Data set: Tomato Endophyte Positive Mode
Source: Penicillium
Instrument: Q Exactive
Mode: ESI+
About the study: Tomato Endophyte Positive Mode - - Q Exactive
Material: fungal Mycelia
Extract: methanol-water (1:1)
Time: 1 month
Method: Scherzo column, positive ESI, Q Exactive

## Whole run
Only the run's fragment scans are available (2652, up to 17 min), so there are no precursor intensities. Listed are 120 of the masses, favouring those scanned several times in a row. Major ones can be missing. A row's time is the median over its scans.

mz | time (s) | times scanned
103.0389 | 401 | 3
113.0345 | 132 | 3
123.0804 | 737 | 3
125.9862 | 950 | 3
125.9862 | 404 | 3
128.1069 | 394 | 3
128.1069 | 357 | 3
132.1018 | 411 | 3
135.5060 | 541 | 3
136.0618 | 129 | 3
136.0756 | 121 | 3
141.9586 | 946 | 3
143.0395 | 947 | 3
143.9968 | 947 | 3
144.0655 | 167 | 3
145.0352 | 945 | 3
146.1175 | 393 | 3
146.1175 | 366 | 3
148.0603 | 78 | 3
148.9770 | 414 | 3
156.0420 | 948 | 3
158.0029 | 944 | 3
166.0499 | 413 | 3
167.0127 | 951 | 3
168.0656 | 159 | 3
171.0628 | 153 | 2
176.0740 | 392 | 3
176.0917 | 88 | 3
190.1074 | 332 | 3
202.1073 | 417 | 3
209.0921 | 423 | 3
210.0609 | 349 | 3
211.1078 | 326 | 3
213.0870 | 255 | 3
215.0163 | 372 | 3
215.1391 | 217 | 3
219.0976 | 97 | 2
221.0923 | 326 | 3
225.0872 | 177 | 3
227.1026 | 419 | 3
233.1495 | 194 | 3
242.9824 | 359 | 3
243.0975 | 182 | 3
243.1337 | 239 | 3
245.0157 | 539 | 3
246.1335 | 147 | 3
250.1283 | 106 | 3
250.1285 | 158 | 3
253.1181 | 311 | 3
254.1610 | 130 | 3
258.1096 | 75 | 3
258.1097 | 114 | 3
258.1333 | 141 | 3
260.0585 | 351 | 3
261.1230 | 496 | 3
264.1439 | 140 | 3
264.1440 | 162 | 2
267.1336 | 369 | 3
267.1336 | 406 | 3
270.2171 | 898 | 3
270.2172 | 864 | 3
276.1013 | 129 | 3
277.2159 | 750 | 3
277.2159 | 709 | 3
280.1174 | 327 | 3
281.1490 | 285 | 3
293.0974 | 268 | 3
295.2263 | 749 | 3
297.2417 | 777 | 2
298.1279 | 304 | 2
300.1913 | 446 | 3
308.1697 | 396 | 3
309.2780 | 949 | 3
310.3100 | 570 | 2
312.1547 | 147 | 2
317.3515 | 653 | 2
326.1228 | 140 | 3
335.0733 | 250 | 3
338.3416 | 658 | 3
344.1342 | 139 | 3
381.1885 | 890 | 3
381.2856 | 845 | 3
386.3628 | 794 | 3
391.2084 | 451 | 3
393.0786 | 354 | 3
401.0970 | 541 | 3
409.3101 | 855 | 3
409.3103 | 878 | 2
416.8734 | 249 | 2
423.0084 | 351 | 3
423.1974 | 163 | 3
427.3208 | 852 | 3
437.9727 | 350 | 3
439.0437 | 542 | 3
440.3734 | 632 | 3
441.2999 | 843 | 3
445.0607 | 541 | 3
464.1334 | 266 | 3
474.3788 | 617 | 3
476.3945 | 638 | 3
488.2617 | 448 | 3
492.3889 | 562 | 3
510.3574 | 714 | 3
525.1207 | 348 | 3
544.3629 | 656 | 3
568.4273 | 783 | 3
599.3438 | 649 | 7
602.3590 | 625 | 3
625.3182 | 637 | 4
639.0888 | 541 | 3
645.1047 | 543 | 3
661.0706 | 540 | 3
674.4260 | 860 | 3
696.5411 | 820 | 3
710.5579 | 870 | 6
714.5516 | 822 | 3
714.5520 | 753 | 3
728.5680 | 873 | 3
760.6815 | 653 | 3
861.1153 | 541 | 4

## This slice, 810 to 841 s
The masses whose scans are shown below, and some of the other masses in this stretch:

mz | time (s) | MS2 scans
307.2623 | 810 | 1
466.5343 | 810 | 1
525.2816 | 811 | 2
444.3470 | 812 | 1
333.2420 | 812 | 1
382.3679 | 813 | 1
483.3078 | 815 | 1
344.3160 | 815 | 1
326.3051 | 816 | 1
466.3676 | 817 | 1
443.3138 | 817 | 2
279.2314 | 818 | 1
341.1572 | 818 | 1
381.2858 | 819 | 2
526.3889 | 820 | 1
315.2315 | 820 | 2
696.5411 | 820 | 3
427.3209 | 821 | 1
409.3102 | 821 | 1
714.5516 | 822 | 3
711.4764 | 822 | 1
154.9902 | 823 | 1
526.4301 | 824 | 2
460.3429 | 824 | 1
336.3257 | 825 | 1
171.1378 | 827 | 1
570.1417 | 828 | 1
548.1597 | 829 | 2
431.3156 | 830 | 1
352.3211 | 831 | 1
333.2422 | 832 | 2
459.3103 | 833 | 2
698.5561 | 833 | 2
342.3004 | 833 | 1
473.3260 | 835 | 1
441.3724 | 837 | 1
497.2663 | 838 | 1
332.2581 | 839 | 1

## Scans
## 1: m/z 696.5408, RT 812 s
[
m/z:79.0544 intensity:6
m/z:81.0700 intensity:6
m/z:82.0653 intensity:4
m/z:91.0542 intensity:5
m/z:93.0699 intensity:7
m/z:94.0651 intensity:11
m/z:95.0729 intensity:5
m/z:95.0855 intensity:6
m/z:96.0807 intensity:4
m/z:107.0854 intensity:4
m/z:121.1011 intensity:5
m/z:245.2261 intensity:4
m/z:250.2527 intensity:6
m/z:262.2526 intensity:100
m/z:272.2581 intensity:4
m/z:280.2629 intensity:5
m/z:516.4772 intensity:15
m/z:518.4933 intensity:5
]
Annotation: Tentatively the lipid HexCer 34:3;O2 (C40H73NO8, [M+H]+).
Peaks: m/z 79.0544 C6H7+; m/z 81.0700 C6H9+; m/z 82.0653 C5H8N+; m/z 91.0542 C7H7+; m/z 93.0699 C7H9+; m/z 94.0651 C6H8N+; m/z 95.0855 C7H11+; m/z 96.0807 C6H10N+; m/z 107.0854 C8H11+; m/z 121.1011 C9H13+; m/z 245.2261 C18H29+; m/z 250.2527 C17H32N+; m/z 262.2526 C18H32N+; m/z 272.2581 C16H34NO2+; m/z 280.2629 C18H34NO+; m/z 516.4772 C34H62NO2+ (loss of C6H12O6); m/z 518.4933 C34H64NO2+ (loss of C6H10O6)

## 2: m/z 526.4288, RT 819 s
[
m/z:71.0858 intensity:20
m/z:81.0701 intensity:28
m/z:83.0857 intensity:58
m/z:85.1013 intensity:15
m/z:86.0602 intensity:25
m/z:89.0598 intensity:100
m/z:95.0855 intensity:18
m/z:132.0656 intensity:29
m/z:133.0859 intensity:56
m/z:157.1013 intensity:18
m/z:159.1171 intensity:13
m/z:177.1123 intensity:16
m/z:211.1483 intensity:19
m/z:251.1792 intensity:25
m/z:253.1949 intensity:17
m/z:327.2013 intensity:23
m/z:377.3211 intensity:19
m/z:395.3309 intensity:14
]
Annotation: Ion formula probably C27H60NO8+. This scan alone may not settle the call.
Peaks: m/z 71.0858 C5H11+; m/z 81.0701 C6H9+; m/z 83.0857 C6H11+; m/z 85.1013 C6H13+; m/z 95.0855 C7H11+; m/z 157.1013 C12H13+; m/z 159.1171 C12H15+; m/z 211.1483 C16H19+; m/z 251.1792 C19H23+; m/z 253.1949 C19H25+; m/z 327.2013 C14H31O8+ (loss of C13H29N)

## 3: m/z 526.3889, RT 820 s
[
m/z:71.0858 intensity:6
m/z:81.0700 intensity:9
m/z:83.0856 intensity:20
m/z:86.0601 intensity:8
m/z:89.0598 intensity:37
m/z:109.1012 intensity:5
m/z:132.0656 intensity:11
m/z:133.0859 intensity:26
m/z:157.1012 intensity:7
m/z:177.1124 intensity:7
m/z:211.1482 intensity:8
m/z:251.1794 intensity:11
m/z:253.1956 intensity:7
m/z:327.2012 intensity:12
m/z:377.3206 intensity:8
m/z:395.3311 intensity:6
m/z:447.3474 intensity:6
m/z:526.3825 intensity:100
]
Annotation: By mass alone: 157.1012 C12H13+, 133.0859 C6H13O3+, 132.0656 C5H10NO3+, 109.1012 C8H13+, 89.0598 C4H9O2+, 86.0601 C4H8NO+, 83.0856 C6H11+, 81.0700 C6H9+, 71.0858 C5H11+. Possible markers: 133.0859 (polyethylene glycol unit), 89.0598 (polyethylene glycol unit).

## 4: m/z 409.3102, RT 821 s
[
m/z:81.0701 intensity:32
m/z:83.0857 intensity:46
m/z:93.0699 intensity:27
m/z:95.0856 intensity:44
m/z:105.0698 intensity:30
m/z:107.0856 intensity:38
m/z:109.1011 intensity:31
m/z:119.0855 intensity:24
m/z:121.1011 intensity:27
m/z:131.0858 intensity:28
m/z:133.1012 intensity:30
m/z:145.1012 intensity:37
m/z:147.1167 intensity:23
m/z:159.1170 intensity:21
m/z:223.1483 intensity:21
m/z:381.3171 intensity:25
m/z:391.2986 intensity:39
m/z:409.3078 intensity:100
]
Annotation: The ion is C28H41O2+. Class: Steroids and steroid derivatives.
Peaks: m/z 81.0701 C6H9+; m/z 83.0857 C6H11+; m/z 93.0699 C7H9+; m/z 95.0856 C7H11+; m/z 105.0698 C8H9+; m/z 107.0856 C8H11+; m/z 109.1011 C8H13+; m/z 119.0855 C9H11+; m/z 121.1011 C9H13+; m/z 131.0858 C10H11+; m/z 133.1012 C10H13+; m/z 145.1012 C11H13+; m/z 147.1167 C11H15+; m/z 159.1170 C12H15+; m/z 223.1483 C17H19+ (loss of C11H22O2); m/z 391.2986 C28H39O+ (loss of H2O); m/z 409.3078 C28H41O2+ (precursor)

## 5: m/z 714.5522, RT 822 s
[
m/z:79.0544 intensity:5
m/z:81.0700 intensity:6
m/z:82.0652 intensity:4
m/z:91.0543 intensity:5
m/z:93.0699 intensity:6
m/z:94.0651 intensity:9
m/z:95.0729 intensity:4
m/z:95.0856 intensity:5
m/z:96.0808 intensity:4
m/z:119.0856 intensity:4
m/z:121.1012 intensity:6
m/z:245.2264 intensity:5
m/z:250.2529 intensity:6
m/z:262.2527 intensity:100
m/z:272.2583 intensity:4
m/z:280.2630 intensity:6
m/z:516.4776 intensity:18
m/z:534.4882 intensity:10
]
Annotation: Tentatively the lipid HexCer 34:2;O3 (C40H75NO9, [M+H]+).
Peaks: m/z 79.0544 C6H7+; m/z 81.0700 C6H9+; m/z 91.0543 C7H7+; m/z 93.0699 C7H9+; m/z 94.0651 C6H8N+; m/z 95.0856 C7H11+; m/z 96.0808 C6H10N+; m/z 119.0856 C9H11+; m/z 121.1012 C9H13+; m/z 245.2264 C18H29+; m/z 250.2529 C17H32N+; m/z 262.2527 C18H32N+; m/z 272.2583 C16H34NO2+; m/z 280.2630 C18H34NO+; m/z 516.4776 C34H62NO2+ (loss of C6H14O7); m/z 534.4882 C34H64NO3+ (loss of C6H12O6)

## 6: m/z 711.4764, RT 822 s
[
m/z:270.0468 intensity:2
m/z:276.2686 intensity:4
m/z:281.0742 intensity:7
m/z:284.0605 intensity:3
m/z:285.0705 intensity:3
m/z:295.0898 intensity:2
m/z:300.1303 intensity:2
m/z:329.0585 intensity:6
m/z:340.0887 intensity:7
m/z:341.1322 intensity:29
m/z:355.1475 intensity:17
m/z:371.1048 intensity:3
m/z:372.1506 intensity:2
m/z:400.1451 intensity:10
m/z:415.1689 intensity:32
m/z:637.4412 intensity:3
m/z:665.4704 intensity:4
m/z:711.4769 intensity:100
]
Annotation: Formula candidates: C42H67N2O5S+ 0.10. Losses from the precursor: CH2O2 to 665.4704.

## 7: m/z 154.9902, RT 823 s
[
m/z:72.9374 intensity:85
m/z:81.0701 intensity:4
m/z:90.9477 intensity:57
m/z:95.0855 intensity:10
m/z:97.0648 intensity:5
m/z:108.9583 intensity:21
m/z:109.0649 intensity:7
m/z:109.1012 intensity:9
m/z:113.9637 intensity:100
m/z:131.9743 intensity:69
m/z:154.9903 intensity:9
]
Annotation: Likely inorganic or metal-containing ion.

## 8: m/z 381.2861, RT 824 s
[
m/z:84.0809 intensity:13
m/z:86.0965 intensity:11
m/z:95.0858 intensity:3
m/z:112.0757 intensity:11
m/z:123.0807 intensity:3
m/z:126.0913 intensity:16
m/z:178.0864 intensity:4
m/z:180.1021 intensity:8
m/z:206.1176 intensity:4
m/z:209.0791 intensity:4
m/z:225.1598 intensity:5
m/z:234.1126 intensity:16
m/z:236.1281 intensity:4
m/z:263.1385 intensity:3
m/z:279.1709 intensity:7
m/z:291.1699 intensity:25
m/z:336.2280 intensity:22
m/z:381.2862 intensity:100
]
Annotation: Ion formula probably C20H37N4O3+. This scan alone may not settle the call.
Peaks: m/z 84.0809 C5H10N+; m/z 86.0965 C5H12N+; m/z 95.0858 C7H11+; m/z 112.0757 C6H10NO+; m/z 123.0807 C8H11O+; m/z 126.0913 C7H12NO+; m/z 178.0864 C10H12NO2+; m/z 180.1021 C10H14NO2+; m/z 206.1176 C12H16NO2+ (loss of C8H21N3O); m/z 209.0791 C9H11N3O3+•; m/z 225.1598 C12H21N2O2+ (loss of C8H16N2O); m/z 236.1281 C13H18NO3+ (loss of C7H19N3); m/z 279.1709 C15H23N2O3+ (loss of C5H14N2); m/z 336.2280 C18H30N3O3+ (loss of C2H7N); m/z 381.2862 C20H37N4O3+ (precursor)
Structure candidates for C20H36N4O3 [M+H]+, most likely first: CCCCN1C(=O)C(CC(=O)NCCCN(C)C)CC(C(=O)N(C)C)=C1C (0.25); none of these (0.75)

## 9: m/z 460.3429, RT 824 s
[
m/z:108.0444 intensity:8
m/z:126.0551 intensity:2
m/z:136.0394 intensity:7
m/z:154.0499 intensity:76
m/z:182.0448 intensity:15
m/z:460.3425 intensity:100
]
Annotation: Formula candidates: C28H46NO4+ 0.80. Assuming C28H46NO4+: peaks explained: 182.0448 C8H8NO4+, 154.0499 C7H8NO3+, 136.0394 C7H6NO2+, 108.0444 C6H6NO+.

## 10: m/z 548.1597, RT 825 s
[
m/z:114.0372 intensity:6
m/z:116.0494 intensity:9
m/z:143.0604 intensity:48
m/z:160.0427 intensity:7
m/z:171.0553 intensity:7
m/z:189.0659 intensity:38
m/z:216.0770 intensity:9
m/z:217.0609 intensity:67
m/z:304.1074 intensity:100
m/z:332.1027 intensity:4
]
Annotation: Likely formula C27H25N5O6S ([M+H]+, ion C27H26N5O6S+). Class: Peptidomimetics.
Peaks: m/z 114.0372 C5H8NS+; m/z 116.0494 C8H6N+; m/z 143.0604 C9H7N2+; m/z 160.0427 C6H10NO2S+; m/z 189.0659 C10H9N2O2+
Structure candidates for C27H25N5O6S [M+H]+, most likely first: CC1(C)SC2C(NC(=O)C(NC(=O)c3cnc(-c4ccccc4)[nH]c3=O)c3ccccc3)C(=O)N2C1C(=O)O (in silico) (0.12); none of these (0.88)

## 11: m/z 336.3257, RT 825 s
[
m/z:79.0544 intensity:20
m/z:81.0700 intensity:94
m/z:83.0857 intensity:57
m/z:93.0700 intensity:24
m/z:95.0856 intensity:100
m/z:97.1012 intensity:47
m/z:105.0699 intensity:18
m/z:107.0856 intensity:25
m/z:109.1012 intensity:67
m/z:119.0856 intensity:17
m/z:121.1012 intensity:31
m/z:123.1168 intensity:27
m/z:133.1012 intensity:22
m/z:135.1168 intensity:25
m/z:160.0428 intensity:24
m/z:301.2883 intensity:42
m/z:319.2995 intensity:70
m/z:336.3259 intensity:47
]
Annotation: Likely formula C22H41NO ([M+H]+, ion C22H42NO+).
Peaks: m/z 79.0544 C6H7+; m/z 81.0700 C6H9+; m/z 83.0857 C6H11+; m/z 93.0700 C7H9+; m/z 95.0856 C7H11+; m/z 97.1012 C7H13+; m/z 105.0699 C8H9+; m/z 107.0856 C8H11+; m/z 109.1012 C8H13+; m/z 119.0856 C9H11+; m/z 121.1012 C9H13+; m/z 123.1168 C9H15+; m/z 133.1012 C10H13+; m/z 135.1168 C10H15+; m/z 301.2883 C22H37+ (loss of H2O + NH3); m/z 319.2995 C22H39O+ (loss of NH3); m/z 336.3259 C22H42NO+ (precursor)

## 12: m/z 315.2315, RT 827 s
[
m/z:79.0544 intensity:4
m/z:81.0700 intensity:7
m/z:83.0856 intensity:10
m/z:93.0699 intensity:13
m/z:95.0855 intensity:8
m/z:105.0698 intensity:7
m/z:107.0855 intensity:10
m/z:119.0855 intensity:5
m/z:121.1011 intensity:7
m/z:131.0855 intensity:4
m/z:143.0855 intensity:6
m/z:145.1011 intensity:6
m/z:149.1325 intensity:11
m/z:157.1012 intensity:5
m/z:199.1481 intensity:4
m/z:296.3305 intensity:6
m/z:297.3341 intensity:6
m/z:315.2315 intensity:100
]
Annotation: The ion is C21H31O2+.
Peaks: m/z 79.0544 C6H7+; m/z 81.0700 C6H9+; m/z 83.0856 C6H11+; m/z 93.0699 C7H9+; m/z 95.0855 C7H11+; m/z 105.0698 C8H9+; m/z 107.0855 C8H11+; m/z 119.0855 C9H11+ (loss of C12H20O2); m/z 121.1011 C9H13+ (loss of C12H18O2); m/z 131.0855 C10H11+ (loss of C11H20O2); m/z 143.0855 C11H11+ (loss of C10H20O2); m/z 145.1011 C11H13+ (loss of C10H18O2); m/z 149.1325 C11H17+ (loss of C10H14O2); m/z 157.1012 C12H13+ (loss of C9H18O2); m/z 199.1481 C15H19+ (loss of C6H12O2); m/z 315.2315 C21H31O2+ (precursor)

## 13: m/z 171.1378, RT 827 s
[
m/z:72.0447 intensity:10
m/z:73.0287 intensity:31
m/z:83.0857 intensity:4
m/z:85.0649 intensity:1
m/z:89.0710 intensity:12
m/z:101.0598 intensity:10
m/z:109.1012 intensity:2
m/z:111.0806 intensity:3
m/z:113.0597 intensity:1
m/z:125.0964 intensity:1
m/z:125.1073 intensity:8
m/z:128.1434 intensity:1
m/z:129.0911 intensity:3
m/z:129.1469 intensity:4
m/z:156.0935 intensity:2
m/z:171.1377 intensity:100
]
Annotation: Tentatively the lipid FA 10:1 (C10H18O2, [M+H]+).
Peaks: m/z 73.0287 C3H5O2+ (loss of C7H14); m/z 83.0857 C6H11+ (loss of C4H8O2); m/z 101.0598 C5H9O2+ (loss of C5H10); m/z 109.1012 C8H13+ (loss of C2H6O2); m/z 111.0806 C7H11O+ (loss of C3H8O); m/z 113.0597 C6H9O2+ (loss of C4H10); m/z 125.0964 C8H13O+ (loss of C2H6O); m/z 129.0911 C7H13O2+ (loss of C3H6); m/z 171.1377 C10H19O2+ (precursor)

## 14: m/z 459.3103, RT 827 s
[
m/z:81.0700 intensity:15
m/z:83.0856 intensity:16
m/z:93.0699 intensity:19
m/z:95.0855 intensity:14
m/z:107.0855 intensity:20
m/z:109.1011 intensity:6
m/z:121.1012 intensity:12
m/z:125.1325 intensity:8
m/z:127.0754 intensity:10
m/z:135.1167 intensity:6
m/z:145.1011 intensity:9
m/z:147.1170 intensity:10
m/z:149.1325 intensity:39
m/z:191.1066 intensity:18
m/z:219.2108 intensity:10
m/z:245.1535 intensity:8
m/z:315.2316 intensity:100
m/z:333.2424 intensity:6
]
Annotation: The ion is C28H43O5+. Class: Prenol lipids.
Peaks: m/z 81.0700 C6H9+; m/z 83.0856 C6H11+; m/z 93.0699 C7H9+; m/z 95.0855 C7H11+; m/z 107.0855 C8H11+; m/z 109.1011 C8H13+; m/z 121.1012 C9H13+; m/z 125.1325 C9H17+; m/z 127.0754 C7H11O2+; m/z 135.1167 C10H15+; m/z 145.1011 C11H13+; m/z 147.1170 C11H15+; m/z 149.1325 C11H17+; m/z 191.1066 C12H15O2+; m/z 219.2108 C16H27+; m/z 245.1535 C16H21O2+; m/z 315.2316 C21H31O2+ (loss of C7H12O3); m/z 333.2424 C21H33O3+ (loss of C7H10O2)

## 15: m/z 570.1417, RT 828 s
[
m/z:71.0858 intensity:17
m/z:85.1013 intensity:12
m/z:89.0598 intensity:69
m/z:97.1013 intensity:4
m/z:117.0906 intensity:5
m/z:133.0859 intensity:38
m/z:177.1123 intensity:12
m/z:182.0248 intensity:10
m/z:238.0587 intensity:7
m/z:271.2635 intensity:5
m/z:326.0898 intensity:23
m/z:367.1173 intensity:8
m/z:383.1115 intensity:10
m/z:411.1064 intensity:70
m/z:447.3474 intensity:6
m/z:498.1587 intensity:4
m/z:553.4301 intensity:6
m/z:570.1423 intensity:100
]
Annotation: Elutes with scan 10, and the two masses fit one molecule, C27H25N5O6S, as [M+H]+ there and [M+Na]+ here. So this ion is probably C27H25N5NaO6S+.
Peaks: m/z 71.0858 C5H11+; m/z 85.1013 C6H13+; m/z 97.1013 C7H13+; m/z 117.0906 C6H13O2+; m/z 182.0248 C6H9NNaO2S+; m/z 570.1423 C27H25N5NaO6S+ (precursor)

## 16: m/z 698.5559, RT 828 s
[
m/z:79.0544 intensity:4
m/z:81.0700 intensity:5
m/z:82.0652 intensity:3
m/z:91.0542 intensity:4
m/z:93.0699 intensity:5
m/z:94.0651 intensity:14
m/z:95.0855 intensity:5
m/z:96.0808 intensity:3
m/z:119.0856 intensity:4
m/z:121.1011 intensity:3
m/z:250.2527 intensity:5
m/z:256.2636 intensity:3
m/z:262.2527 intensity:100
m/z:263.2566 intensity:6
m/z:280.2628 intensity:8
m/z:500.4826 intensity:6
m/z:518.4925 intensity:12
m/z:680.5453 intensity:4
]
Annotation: Likely formula C40H75NO8 ([M+H]+, ion C40H76NO8+). Class: Sphingolipids.
Peaks: m/z 79.0544 C6H7+; m/z 81.0700 C6H9+; m/z 93.0699 C7H9+; m/z 94.0651 C6H8N+; m/z 95.0855 C7H11+; m/z 250.2527 C17H32N+; m/z 262.2527 C18H32N+; m/z 280.2628 C18H34NO+; m/z 500.4826 C34H62NO+ (loss of C6H14O7); m/z 518.4925 C34H64NO2+ (loss of C6H12O6); m/z 680.5453 C40H74NO7+ (loss of H2O)

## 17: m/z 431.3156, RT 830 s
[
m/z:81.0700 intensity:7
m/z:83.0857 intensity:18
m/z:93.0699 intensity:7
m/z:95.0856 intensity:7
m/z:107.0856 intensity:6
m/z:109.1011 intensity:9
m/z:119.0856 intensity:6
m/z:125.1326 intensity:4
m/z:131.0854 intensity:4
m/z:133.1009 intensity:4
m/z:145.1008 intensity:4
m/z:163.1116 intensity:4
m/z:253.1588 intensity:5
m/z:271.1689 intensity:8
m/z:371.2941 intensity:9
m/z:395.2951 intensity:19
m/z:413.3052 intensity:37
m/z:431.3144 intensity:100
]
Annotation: Likely formula C27H42O4 ([M+H]+, ion C27H43O4+).
Peaks: m/z 81.0700 C6H9+; m/z 83.0857 C6H11+; m/z 93.0699 C7H9+; m/z 95.0856 C7H11+; m/z 107.0856 C8H11+; m/z 109.1011 C8H13+; m/z 119.0856 C9H11+; m/z 125.1326 C9H17+; m/z 131.0854 C10H11+; m/z 133.1009 C10H13+; m/z 145.1008 C11H13+; m/z 163.1116 C11H15O+; m/z 271.1689 C18H23O2+ (loss of C9H20O2); m/z 371.2941 C25H39O2+ (loss of C2H4O2); m/z 395.2951 C27H39O2+ (loss of 2 H2O); m/z 413.3052 C27H41O3+ (loss of H2O); m/z 431.3144 C27H43O4+ (precursor)

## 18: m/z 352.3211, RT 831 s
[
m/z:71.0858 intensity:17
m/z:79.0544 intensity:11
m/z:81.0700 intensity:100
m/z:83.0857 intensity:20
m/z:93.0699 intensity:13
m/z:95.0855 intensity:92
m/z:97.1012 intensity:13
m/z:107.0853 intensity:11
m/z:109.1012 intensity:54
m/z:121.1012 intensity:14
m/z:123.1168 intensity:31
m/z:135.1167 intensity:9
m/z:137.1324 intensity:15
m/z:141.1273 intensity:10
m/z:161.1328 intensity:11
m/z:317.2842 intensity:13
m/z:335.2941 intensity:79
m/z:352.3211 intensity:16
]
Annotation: Tentatively the lipid FA 22:3 (C22H38O2, [M+NH4]+).
Peaks: m/z 71.0858 C5H11+; m/z 79.0544 C6H7+; m/z 81.0700 C6H9+; m/z 83.0857 C6H11+; m/z 93.0699 C7H9+; m/z 95.0855 C7H11+; m/z 97.1012 C7H13+; m/z 107.0853 C8H11+; m/z 109.1012 C8H13+; m/z 121.1012 C9H13+; m/z 123.1168 C9H15+; m/z 135.1167 C10H15+; m/z 137.1324 C10H17+; m/z 141.1273 C9H17O+; m/z 161.1328 C12H17+; m/z 317.2842 C22H37O+ (loss of H2O + NH3); m/z 335.2941 C22H39O2+ (loss of NH3); m/z 352.3211 C22H42NO2+ (precursor)

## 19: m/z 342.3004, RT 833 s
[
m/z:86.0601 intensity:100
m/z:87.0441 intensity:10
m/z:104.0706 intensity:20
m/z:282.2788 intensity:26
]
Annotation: C20H39NO3, seen as [M+H]+. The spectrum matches GABA-C16:0, CCCCCCCCCCCCCCCC(=O)NCCCC(=O)O (MSI level 2). Ambiguous: N-Stearoylglycine fits too.
Peaks: m/z 86.0601 C4H8NO+; m/z 87.0441 C4H7O2+; m/z 104.0706 C4H10NO2+

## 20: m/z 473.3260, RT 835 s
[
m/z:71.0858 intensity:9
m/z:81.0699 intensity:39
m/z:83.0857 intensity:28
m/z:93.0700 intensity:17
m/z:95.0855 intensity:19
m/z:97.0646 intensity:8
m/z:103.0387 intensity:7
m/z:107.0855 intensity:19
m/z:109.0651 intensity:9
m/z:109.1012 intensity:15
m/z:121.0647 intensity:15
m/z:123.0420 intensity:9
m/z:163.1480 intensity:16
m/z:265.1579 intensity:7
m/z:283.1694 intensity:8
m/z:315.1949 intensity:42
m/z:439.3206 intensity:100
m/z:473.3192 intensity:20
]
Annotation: Ion formula probably C29H45O5+.
Peaks: m/z 71.0858 C5H11+; m/z 81.0699 C6H9+; m/z 83.0857 C6H11+; m/z 93.0700 C7H9+; m/z 95.0855 C7H11+; m/z 97.0646 C6H9O+; m/z 103.0387 C4H7O3+; m/z 107.0855 C8H11+; m/z 109.0651 C7H9O+; m/z 109.1012 C8H13+; m/z 121.0647 C8H9O+; m/z 163.1480 C12H19+; m/z 283.1694 C19H23O2+ (loss of C10H22O3); m/z 315.1949 C20H27O3+ (loss of C9H18O2)

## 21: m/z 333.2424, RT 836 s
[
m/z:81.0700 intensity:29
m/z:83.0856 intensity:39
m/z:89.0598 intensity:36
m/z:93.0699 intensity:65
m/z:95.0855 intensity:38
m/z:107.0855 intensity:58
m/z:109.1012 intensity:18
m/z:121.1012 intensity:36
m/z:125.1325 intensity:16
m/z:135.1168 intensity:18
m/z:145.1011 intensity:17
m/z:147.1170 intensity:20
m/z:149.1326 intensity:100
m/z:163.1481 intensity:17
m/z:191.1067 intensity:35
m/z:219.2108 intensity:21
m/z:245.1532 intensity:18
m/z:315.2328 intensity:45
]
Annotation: The ion is C21H33O3+.
Peaks: m/z 81.0700 C6H9+; m/z 83.0856 C6H11+; m/z 93.0699 C7H9+; m/z 95.0855 C7H11+; m/z 107.0855 C8H11+; m/z 109.1012 C8H13+; m/z 121.1012 C9H13+; m/z 125.1325 C9H17+; m/z 135.1168 C10H15+ (loss of C11H18O3); m/z 145.1011 C11H13+ (loss of C10H20O3); m/z 147.1170 C11H15+ (loss of C10H18O3); m/z 149.1326 C11H17+ (loss of C10H16O3); m/z 163.1481 C12H19+ (loss of C9H14O3); m/z 191.1067 C12H15O2+ (loss of C9H18O); m/z 219.2108 C16H27+ (loss of C5H6O3); m/z 245.1532 C16H21O2+ (loss of C5H12O); m/z 315.2328 C21H31O2+ (loss of H2O)

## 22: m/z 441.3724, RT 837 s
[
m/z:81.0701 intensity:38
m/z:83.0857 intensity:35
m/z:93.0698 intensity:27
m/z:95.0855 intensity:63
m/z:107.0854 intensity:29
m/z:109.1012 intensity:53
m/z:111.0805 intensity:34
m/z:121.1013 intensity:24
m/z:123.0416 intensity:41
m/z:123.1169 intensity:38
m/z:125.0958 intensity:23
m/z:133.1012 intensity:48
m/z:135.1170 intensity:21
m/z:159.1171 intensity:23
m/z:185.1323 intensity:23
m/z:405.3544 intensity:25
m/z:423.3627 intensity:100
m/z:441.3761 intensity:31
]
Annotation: The ion is C30H49O2+.
Peaks: m/z 81.0701 C6H9+; m/z 83.0857 C6H11+; m/z 93.0698 C7H9+; m/z 95.0855 C7H11+; m/z 107.0854 C8H11+; m/z 109.1012 C8H13+; m/z 111.0805 C7H11O+; m/z 121.1013 C9H13+; m/z 123.1169 C9H15+; m/z 125.0958 C8H13O+; m/z 133.1012 C10H13+; m/z 135.1170 C10H15+; m/z 159.1171 C12H15+; m/z 185.1323 C14H17+; m/z 423.3627 C30H47O+ (loss of H2O); m/z 441.3761 C30H49O2+ (precursor)

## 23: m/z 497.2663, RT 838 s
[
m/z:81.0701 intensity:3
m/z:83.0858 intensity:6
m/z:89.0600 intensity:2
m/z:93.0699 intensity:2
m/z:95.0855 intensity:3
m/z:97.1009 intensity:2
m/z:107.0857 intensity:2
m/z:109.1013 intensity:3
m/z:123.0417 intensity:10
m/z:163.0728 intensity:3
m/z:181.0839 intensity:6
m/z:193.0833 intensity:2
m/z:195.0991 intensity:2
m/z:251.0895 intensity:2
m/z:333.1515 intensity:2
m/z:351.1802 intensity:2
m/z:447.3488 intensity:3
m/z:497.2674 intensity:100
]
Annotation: The ion is C28H42KO5+. Another ion of the same compound would help confirm this.

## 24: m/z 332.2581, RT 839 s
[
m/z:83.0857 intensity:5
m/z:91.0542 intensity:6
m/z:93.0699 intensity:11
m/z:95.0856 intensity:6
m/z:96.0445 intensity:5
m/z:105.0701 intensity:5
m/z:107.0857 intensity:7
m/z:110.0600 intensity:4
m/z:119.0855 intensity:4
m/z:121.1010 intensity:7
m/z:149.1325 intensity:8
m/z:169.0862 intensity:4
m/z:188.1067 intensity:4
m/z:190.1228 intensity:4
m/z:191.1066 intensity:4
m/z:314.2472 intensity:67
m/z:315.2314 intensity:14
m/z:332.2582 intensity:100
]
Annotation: Likely formula C21H33NO2 ([M+H]+, ion C21H34NO2+).
Peaks: m/z 83.0857 C6H11+; m/z 91.0542 C7H7+; m/z 93.0699 C7H9+; m/z 95.0856 C7H11+; m/z 96.0445 C5H6NO+; m/z 105.0701 C8H9+; m/z 107.0857 C8H11+; m/z 110.0600 C6H8NO+; m/z 119.0855 C9H11+; m/z 121.1010 C9H13+; m/z 149.1325 C11H17+ (loss of C10H17NO2); m/z 188.1067 C12H14NO+ (loss of C9H20O); m/z 190.1228 C12H16NO+ (loss of C9H18O); m/z 191.1066 C12H15O2+ (loss of C9H19N); m/z 314.2472 C21H32NO+ (loss of H2O); m/z 315.2314 C21H31O2+ (loss of NH3); m/z 332.2582 C21H34NO2+ (precursor)
Structure candidates for C21H33NO2 [M+H]+, most likely first: CC(C)C(C)C=CC(C)C1CCC2C3=CC(=O)NC3(O)CCC21C (in silico) (0.15); none of these (0.85)

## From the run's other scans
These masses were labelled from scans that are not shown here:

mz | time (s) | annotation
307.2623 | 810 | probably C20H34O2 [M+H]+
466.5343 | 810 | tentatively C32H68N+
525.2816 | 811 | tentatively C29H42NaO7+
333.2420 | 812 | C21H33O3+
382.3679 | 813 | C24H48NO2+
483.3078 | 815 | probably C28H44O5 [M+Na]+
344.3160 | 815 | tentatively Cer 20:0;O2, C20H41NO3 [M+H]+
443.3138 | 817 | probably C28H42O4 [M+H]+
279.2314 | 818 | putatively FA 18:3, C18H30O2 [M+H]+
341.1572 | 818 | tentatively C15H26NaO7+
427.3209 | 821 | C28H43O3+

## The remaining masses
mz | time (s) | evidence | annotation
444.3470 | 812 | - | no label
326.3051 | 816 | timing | probably [M+H-H2O]+ of the molecule that gives 344.3160 (tentatively Cer 20:0;O2)
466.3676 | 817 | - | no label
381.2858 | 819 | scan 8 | tentatively C20H37N4O3+
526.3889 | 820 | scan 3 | no label
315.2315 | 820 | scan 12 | C21H31O2+
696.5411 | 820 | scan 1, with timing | tentatively HexCer 34:3;O2, C40H73NO8 [M+H]+, though it may just be [M+H-H2O]+ of the molecule that gives 714.5516 (tentatively HexCer 34:2;O3)
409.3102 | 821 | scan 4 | C28H41O2+
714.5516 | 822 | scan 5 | tentatively HexCer 34:2;O3, C40H75NO9 [M+H]+
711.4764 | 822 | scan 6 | no label
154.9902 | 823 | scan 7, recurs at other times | probably an inorganic or metal-containing ion (perhaps background, or a peak's tail)
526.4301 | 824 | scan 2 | tentatively C27H60NO8+
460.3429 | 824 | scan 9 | no label
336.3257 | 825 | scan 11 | probably C22H41NO [M+H]+
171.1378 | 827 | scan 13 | tentatively FA 10:1, C10H18O2 [M+H]+
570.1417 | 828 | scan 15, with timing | probably [M+Na]+ of the molecule that gives 548.1597 (C27H25N5O6S)
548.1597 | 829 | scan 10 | probably C27H25N5O6S [M+H]+
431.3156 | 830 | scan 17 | probably C27H42O4 [M+H]+
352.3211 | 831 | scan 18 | tentatively FA 22:3, C22H38O2 [M+NH4]+
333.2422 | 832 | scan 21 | C21H33O3+
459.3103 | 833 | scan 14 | C28H43O5+
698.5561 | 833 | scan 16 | probably C40H75NO8 [M+H]+
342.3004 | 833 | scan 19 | putatively GABA-C16:0 or an isomer, C20H39NO3 [M+H]+
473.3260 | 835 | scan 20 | tentatively C29H45O5+
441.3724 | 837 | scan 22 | C30H49O2+
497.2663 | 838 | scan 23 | probably C28H42KO5+
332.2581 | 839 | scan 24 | probably C21H33NO2 [M+H]+

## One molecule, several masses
- At 815 s, 2 masses probably come from one molecule, tentatively Cer 20:0;O2 (C20H41NO3): 344.3160 [M+H]+ and 326.3051 [M+H-H2O]+.
- At 829 s, 2 masses probably come from one molecule, C27H25N5O6S: 548.1597 [M+H]+ and 570.1417 [M+Na]+.